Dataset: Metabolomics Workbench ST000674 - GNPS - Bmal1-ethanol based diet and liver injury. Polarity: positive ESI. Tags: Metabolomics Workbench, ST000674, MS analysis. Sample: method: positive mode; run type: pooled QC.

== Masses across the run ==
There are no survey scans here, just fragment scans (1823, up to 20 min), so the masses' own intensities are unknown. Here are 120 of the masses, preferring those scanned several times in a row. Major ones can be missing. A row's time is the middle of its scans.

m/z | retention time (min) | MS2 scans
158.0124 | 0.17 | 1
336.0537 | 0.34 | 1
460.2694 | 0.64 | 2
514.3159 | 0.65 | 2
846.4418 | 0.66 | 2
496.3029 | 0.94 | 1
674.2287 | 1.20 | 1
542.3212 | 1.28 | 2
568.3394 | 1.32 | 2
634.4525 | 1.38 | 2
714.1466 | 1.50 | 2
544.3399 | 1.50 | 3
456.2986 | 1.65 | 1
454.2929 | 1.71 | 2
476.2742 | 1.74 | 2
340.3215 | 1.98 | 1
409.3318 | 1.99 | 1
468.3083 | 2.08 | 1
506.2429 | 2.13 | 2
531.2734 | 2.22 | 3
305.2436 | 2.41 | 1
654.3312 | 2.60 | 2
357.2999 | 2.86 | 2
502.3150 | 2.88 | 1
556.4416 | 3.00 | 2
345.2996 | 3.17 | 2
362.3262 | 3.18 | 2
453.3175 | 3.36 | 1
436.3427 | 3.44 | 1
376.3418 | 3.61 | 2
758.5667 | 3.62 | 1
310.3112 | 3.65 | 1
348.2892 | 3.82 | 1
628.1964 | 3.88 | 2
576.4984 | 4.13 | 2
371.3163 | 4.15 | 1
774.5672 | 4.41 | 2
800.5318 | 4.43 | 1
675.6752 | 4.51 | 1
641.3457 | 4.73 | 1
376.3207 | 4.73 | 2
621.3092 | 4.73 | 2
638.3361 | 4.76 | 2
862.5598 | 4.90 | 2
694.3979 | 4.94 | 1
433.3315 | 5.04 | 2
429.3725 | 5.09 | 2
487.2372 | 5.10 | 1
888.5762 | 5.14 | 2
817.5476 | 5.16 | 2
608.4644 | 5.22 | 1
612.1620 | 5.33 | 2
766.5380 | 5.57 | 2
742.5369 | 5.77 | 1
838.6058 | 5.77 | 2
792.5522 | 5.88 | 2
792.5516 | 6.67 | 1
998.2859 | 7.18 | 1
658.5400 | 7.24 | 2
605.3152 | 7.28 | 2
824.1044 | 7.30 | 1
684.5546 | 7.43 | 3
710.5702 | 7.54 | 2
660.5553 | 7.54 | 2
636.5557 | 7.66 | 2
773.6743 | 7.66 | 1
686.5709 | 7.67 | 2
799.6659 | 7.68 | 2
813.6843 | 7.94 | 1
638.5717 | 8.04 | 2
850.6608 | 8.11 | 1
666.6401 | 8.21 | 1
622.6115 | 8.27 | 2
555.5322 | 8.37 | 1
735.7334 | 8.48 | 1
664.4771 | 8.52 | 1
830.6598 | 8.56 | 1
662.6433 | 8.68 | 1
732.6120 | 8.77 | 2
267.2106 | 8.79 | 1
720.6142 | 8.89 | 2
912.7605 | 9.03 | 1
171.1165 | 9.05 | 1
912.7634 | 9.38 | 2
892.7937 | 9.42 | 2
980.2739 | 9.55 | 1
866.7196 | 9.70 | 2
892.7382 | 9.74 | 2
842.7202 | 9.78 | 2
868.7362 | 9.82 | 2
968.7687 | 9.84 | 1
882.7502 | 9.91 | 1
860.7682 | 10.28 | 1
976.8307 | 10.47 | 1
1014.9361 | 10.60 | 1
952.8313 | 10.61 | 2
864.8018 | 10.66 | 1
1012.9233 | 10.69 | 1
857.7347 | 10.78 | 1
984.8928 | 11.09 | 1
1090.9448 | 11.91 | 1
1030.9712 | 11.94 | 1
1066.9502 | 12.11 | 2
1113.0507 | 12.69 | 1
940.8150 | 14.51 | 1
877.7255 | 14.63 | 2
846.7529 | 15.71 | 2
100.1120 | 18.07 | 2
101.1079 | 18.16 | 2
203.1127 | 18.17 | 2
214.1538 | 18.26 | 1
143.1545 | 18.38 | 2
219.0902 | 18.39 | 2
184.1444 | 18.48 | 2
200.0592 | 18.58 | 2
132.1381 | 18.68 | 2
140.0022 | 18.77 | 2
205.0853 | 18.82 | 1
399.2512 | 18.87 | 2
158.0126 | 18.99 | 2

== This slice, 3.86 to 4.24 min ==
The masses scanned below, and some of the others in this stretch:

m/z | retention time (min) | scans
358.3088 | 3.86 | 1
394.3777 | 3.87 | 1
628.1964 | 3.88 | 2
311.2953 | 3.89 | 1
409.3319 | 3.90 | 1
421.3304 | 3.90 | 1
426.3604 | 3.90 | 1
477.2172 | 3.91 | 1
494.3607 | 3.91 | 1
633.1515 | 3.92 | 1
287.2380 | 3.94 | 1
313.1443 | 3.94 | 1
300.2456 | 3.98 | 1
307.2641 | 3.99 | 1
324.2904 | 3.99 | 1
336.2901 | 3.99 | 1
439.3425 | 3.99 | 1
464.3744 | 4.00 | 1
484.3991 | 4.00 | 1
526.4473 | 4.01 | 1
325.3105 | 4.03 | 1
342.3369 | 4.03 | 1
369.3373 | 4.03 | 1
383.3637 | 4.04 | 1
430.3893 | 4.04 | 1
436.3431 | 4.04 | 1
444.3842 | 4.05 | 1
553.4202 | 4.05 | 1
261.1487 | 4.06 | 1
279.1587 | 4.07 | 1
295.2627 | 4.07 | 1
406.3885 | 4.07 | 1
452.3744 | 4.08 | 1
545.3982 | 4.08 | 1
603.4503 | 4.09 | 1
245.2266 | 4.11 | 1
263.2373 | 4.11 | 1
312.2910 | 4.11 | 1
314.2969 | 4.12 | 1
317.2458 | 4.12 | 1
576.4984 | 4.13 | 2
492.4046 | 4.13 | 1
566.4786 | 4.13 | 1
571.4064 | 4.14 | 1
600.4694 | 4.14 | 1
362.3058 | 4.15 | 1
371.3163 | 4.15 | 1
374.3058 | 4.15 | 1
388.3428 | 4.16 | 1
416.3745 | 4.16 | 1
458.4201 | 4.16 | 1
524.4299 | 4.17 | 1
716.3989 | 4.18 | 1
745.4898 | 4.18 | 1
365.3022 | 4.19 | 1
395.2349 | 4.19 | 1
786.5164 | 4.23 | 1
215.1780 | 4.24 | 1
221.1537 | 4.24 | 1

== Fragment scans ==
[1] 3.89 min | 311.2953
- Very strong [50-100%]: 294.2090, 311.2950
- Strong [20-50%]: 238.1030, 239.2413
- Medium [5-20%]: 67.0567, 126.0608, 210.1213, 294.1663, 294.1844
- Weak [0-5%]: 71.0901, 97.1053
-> Best ion formula, uncertain: C20H39O2+. This scan alone may not settle the call.

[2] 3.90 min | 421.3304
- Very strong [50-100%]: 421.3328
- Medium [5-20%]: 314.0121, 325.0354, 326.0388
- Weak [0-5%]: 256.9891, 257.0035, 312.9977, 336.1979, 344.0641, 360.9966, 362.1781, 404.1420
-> Best ion formula, uncertain: C26H45O4+.

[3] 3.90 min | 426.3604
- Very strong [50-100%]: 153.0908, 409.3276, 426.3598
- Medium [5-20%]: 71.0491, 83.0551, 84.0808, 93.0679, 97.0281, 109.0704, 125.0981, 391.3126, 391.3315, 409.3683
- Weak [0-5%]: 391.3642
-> Best ion formula, uncertain: C25H48NO4+. This scan alone may not settle the call.

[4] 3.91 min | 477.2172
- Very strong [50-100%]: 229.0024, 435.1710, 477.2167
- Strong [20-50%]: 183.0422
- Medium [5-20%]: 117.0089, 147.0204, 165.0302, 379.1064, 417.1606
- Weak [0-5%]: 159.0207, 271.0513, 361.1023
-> Best ion formula, uncertain: C22H39O7P2+. Likely class: Benzene and substituted derivatives.
Assigned peaks:
  m/z 147.0204 C5H8O3P+
  m/z 165.0302 C5H10O4P+
  m/z 229.0024 C5H11O6P2+
  m/z 379.1064 C15H25O7P2+
  m/z 417.1606 C19H31O6P2+
  m/z 435.1710 C19H33O7P2+
  m/z 477.2167 C22H39O7P2+ precursor

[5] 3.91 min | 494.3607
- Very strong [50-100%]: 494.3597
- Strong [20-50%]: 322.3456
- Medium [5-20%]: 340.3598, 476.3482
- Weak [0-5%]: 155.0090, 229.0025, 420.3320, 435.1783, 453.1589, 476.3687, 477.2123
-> Lipid LPE O-20:1 (C25H52NO6P, [M+H]+); chains and positions are not fixed.
Assigned peaks:
  m/z 322.3456 C22H44N+
  m/z 340.3598 C22H46NO+
  m/z 476.3482 C25H51NO5P+
  m/z 494.3597 C25H53NO6P+ precursor

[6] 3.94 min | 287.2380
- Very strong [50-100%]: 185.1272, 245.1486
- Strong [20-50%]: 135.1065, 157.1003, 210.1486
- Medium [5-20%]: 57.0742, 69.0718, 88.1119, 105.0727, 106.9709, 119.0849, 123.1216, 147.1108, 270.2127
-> Neutral losses: NH3 to 270.2127. Small ions: 119.0849 C9H11+.

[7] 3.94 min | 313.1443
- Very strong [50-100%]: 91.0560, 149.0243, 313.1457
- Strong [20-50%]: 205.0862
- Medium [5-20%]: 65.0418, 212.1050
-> Composition C19H21O4+; not identified further. Likely class: Benzene and substituted derivatives.
Assigned peaks:
  m/z 149.0243 C8H5O3+
  m/z 205.0862 C12H13O3+
  m/z 212.1050 C11H16O4+•
  m/z 313.1457 C19H21O4+ precursor

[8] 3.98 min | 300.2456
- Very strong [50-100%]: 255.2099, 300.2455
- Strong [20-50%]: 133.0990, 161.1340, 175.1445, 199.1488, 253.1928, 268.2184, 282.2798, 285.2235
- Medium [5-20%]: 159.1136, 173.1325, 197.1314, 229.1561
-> Unassigned.

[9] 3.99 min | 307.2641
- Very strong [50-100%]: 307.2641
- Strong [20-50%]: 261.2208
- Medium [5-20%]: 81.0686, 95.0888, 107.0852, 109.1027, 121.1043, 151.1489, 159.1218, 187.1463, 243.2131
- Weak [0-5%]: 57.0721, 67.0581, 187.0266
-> Likely formula C20H34O2 ([M+H]+, ion C20H35O2+).

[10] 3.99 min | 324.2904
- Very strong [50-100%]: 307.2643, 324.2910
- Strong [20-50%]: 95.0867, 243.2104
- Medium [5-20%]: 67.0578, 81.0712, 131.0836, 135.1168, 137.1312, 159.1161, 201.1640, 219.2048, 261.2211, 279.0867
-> Elutes with scan 9, and together they fit one molecule, C20H34O2, as [M+H]+ there and [M+NH4]+ here. The ion is then C20H38NO2+.
Assigned peaks:
  m/z 95.0867 C7H11+
  m/z 135.1168 C10H15+
  m/z 159.1161 C12H15+
  m/z 243.2104 C18H27+
  m/z 261.2211 C18H29O+
  m/z 307.2643 C20H35O2+
  m/z 324.2910 C20H38NO2+ precursor

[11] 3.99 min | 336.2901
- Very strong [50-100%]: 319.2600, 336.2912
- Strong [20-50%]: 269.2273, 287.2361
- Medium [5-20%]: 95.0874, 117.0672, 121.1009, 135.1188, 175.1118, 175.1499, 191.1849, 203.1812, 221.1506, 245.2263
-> Best ion formula, uncertain: C21H38NO2+. This scan alone may not settle the call.

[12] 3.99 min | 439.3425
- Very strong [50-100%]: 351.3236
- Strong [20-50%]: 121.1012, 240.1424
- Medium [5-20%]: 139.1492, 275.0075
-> Small ions: 139.1492 C10H19+, 121.1012 C9H13+. Ranked ion formulas (unconfirmed): C26H47O5+ 0.46.

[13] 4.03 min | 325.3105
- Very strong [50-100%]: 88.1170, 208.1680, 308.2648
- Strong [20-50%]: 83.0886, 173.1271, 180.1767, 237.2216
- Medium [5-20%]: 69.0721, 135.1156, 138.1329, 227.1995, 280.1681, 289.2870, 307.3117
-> Best ion formula, uncertain: C21H41O2+. This ion alone may not settle the call.

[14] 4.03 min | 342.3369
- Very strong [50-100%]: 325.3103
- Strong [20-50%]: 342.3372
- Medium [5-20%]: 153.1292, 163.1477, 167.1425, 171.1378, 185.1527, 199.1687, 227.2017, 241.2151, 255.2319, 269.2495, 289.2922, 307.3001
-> Composition C21H44NO2+; not identified further.
Assigned peaks:
  m/z 163.1477 C12H19+
  m/z 167.1425 C11H19O+
  m/z 171.1378 C10H19O2+
  m/z 185.1527 C11H21O2+
  m/z 199.1687 C12H23O2+
  m/z 227.2017 C14H27O2+
  m/z 241.2151 C15H29O2+
  m/z 255.2319 C16H31O2+
  m/z 269.2495 C17H33O2+
  m/z 307.3001 C21H39O+
  m/z 325.3103 C21H41O2+
  m/z 342.3372 C21H44NO2+ precursor

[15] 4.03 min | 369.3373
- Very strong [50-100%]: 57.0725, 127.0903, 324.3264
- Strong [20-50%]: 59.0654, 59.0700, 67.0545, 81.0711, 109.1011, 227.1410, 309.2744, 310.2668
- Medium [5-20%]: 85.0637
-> Small ions: 109.1011 C8H13+, 67.0545 C5H7+.

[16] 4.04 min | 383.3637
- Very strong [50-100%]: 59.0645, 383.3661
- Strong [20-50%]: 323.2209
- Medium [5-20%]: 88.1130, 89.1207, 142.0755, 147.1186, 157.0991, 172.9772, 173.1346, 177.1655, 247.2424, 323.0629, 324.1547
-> Composition C23H47N2O2+; not identified further. This ion alone may not settle the call.

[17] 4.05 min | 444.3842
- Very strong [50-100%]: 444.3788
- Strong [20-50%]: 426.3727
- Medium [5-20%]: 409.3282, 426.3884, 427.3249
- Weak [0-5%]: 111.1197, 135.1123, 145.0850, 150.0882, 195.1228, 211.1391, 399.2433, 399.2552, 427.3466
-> Neutral losses: H2O to 426.3727. Small ions: 135.1123 C5H15N2O2+.

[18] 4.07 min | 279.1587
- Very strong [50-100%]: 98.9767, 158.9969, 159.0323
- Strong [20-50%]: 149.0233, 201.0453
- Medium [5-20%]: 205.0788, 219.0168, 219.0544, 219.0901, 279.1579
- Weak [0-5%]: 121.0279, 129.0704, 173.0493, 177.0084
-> Best ion formula, uncertain: C16H23O4+. May be an in-source fragment. Much of the strong signal is not assigned to this ion.

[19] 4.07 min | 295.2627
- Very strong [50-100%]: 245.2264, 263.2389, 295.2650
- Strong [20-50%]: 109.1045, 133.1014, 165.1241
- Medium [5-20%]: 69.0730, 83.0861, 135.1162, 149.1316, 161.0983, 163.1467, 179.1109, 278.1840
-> Likely formula C19H34O2 ([M+H]+, ion C19H35O2+). Likely class: Fatty Acyls.
Assigned peaks:
  m/z 83.0861 C6H11+
  m/z 133.1014 C10H13+
  m/z 135.1162 C10H15+
  m/z 149.1316 C11H17+
  m/z 245.2264 C18H29+
  m/z 263.2389 C18H31O+
  m/z 295.2650 C19H35O2+ precursor

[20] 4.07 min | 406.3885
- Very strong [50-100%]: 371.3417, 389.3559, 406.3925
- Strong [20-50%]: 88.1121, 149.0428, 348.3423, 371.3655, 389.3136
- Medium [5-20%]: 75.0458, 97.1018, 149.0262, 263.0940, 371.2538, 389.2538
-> Small ions: 97.1018 C7H13+, 88.1121 C5H14N+.

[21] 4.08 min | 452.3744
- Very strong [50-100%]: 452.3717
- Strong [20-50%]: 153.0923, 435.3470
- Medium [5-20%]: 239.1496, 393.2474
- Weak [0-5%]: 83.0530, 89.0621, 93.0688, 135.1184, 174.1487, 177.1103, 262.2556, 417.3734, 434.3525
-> Best ion formula, uncertain: C27H50NO4+. This scan alone may not settle the call.

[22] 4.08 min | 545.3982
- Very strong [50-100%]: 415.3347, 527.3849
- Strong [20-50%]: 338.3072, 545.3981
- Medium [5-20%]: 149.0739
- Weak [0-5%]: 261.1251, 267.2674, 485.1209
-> Likely formula C29H56N2O5S ([M+H]+, ion C29H57N2O5S+). Likely class: Fatty Acyls.
Ranked candidates for C29H56N2O5S [M+H]+:
  CCCCCCCCCCCCCCCCCC(=O)SCCNC(=O)CCNC(=O)C(O)C(C)(C)CO (in silico), p=17%
  something else, p=83%
Assigned peaks:
  m/z 149.0739 C5H13N2OS+
  m/z 338.3072 C21H40NO2+
  m/z 527.3849 C29H55N2O4S+
  m/z 545.3981 C29H57N2O5S+ precursor

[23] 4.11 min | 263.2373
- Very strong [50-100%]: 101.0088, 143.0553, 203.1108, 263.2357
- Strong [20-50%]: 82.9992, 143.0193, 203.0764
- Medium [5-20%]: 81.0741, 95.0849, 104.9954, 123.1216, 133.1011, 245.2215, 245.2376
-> Small ions: 133.1011 C10H13+.

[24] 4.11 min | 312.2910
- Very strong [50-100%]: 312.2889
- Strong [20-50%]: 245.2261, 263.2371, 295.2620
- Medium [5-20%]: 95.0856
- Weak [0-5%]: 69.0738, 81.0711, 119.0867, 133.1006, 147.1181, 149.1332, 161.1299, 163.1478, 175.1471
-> Comes out with scan 19, and the two masses fit one molecule, C19H34O2, as [M+H]+ there and [M+NH4]+ here. The ion is then C19H38NO2+.
Assigned peaks:
  m/z 95.0856 C7H11+
  m/z 119.0867 C9H11+
  m/z 133.1006 C10H13+
  m/z 149.1332 C11H17+
  m/z 163.1478 C12H19+
  m/z 245.2261 C18H29+
  m/z 263.2371 C18H31O+
  m/z 295.2620 C19H35O2+
  m/z 312.2889 C19H38NO2+ precursor

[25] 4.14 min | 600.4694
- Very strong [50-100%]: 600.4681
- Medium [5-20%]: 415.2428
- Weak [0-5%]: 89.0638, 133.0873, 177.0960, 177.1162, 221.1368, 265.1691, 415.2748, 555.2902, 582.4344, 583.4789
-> Best ion formula, uncertain: C30H66NO10+.

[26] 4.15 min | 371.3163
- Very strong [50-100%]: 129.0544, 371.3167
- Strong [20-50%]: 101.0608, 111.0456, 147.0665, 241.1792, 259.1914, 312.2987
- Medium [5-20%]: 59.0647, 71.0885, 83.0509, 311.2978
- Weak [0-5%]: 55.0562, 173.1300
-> Level 2: Di(2-ethylhexyl) adipate | C22H42O4 | [M+H]+ | CCCCC(CC)COC(=O)CCCCC(=O)OCC(CC)CCCC. Belongs to Fatty Acyls.
Assigned peaks:
  m/z 101.0608 C5H9O2+
  m/z 129.0544 C6H9O3+
  m/z 241.1792 C14H25O3+ (*C(=O)CCCCC(=O)OCC(CC)CCCC)
  m/z 259.1914 C14H27O4+ (*OC(=O)CCCCC(=O)OCC(CC)CCCC)
  m/z 371.3167 C22H43O4+ precursor

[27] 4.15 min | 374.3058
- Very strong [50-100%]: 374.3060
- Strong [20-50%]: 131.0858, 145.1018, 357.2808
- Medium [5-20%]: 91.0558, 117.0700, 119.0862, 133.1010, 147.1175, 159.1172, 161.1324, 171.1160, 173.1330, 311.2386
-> Best ion formula, uncertain: C24H40NO2+.
Assigned peaks:
  m/z 117.0700 C9H9+
  m/z 119.0862 C9H11+
  m/z 131.0858 C10H11+
  m/z 133.1010 C10H13+
  m/z 145.1018 C11H13+
  m/z 147.1175 C11H15+
  m/z 159.1172 C12H15+
  m/z 161.1324 C12H17+
  m/z 171.1160 C13H15+
  m/z 173.1330 C13H17+
  m/z 311.2386 C22H31O+
  m/z 357.2808 C24H37O2+
  m/z 374.3060 C24H40NO2+ precursor

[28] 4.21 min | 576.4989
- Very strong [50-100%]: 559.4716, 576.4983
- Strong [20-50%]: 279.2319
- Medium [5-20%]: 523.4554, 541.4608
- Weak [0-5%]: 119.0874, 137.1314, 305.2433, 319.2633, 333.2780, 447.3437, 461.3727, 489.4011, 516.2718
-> Likely formula C36H62O4 ([M+NH4]+, ion C36H66NO4+).
Assigned peaks:
  m/z 279.2319 C18H31O2+
  m/z 541.4608 C36H61O3+
  m/z 559.4716 C36H63O4+
  m/z 576.4983 C36H66NO4+ precursor

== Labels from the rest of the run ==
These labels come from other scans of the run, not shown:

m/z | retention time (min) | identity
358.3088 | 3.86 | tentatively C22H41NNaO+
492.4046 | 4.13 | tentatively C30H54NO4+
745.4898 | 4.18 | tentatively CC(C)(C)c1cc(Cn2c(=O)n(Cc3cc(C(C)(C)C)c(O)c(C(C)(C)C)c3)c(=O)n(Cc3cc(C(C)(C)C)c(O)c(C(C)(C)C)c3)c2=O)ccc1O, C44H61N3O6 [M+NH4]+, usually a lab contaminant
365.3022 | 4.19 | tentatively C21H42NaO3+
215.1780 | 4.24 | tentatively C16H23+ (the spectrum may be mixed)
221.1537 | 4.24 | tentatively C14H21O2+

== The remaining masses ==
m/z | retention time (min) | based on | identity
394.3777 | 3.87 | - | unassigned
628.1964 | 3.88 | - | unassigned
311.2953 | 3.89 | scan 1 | tentatively C20H39O2+
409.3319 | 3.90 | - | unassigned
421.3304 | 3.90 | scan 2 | tentatively C26H45O4+
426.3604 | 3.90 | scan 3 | tentatively C25H48NO4+
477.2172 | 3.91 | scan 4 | tentatively C22H39O7P2+
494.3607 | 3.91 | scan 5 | LPE O-20:1, C25H52NO6P [M+H]+
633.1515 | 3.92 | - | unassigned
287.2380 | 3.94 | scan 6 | unassigned
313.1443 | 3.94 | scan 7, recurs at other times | C19H21O4+ (perhaps background, or a peak's tail)
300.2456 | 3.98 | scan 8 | unassigned
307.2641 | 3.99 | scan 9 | probably C20H34O2 [M+H]+
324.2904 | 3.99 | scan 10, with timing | probably [M+NH4]+ of the molecule that gives 307.2641 (C20H34O2)
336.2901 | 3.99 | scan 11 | tentatively C21H38NO2+
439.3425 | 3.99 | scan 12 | unassigned
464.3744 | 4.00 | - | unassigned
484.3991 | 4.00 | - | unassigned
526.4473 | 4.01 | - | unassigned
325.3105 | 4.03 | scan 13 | tentatively C21H41O2+
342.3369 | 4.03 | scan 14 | C21H44NO2+
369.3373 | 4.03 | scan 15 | unassigned
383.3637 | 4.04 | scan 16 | probably C23H47N2O2+
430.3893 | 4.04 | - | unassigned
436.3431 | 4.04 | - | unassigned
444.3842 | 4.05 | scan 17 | unassigned
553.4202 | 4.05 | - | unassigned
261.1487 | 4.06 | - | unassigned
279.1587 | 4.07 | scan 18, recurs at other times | tentatively C16H23O4+ (the spectrum may be mixed) (perhaps background, or a peak's tail)
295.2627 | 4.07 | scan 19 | probably C19H34O2 [M+H]+
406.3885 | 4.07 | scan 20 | unassigned
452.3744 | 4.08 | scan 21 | tentatively C27H50NO4+
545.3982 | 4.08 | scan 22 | probably C29H56N2O5S [M+H]+
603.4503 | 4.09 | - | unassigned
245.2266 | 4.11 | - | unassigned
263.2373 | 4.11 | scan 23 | unassigned
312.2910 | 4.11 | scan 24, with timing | probably [M+NH4]+ of the molecule that gives 295.2627 (C19H34O2)
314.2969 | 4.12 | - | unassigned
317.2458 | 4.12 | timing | probably [M+Na]+ of the molecule that gives 295.2627 (C19H34O2)
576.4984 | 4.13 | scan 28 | probably C36H62O4 [M+NH4]+
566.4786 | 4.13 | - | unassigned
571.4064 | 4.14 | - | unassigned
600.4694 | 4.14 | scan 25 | tentatively C30H66NO10+
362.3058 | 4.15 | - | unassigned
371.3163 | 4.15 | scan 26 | putatively Di(2-ethylhexyl) adipate, C22H42O4 [M+H]+, usually a lab contaminant
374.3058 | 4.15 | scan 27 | tentatively C24H40NO2+
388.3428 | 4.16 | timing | probably [M+NH4]+ of the molecule that gives 371.3163 (putatively Di(2-ethylhexyl) adipate), usually a lab contaminant
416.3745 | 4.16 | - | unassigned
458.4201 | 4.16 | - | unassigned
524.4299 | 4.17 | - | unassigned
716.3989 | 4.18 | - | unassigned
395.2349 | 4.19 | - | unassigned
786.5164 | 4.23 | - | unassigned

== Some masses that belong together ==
- At 3.99 min, 2 masses probably come from one molecule, C20H34O2: 307.2641 [M+H]+ and 324.2904 [M+NH4]+.
- At 4.07 min, 3 masses probably come from one molecule, C19H34O2: 295.2627 [M+H]+, 317.2458 [M+Na]+ and 312.2910 [M+NH4]+.
- At 4.15 min, 2 masses probably come from one molecule, putatively Di(2-ethylhexyl) adipate (C22H42O4), usually a lab contaminant: 371.3163 [M+H]+ and 388.3428 [M+NH4]+.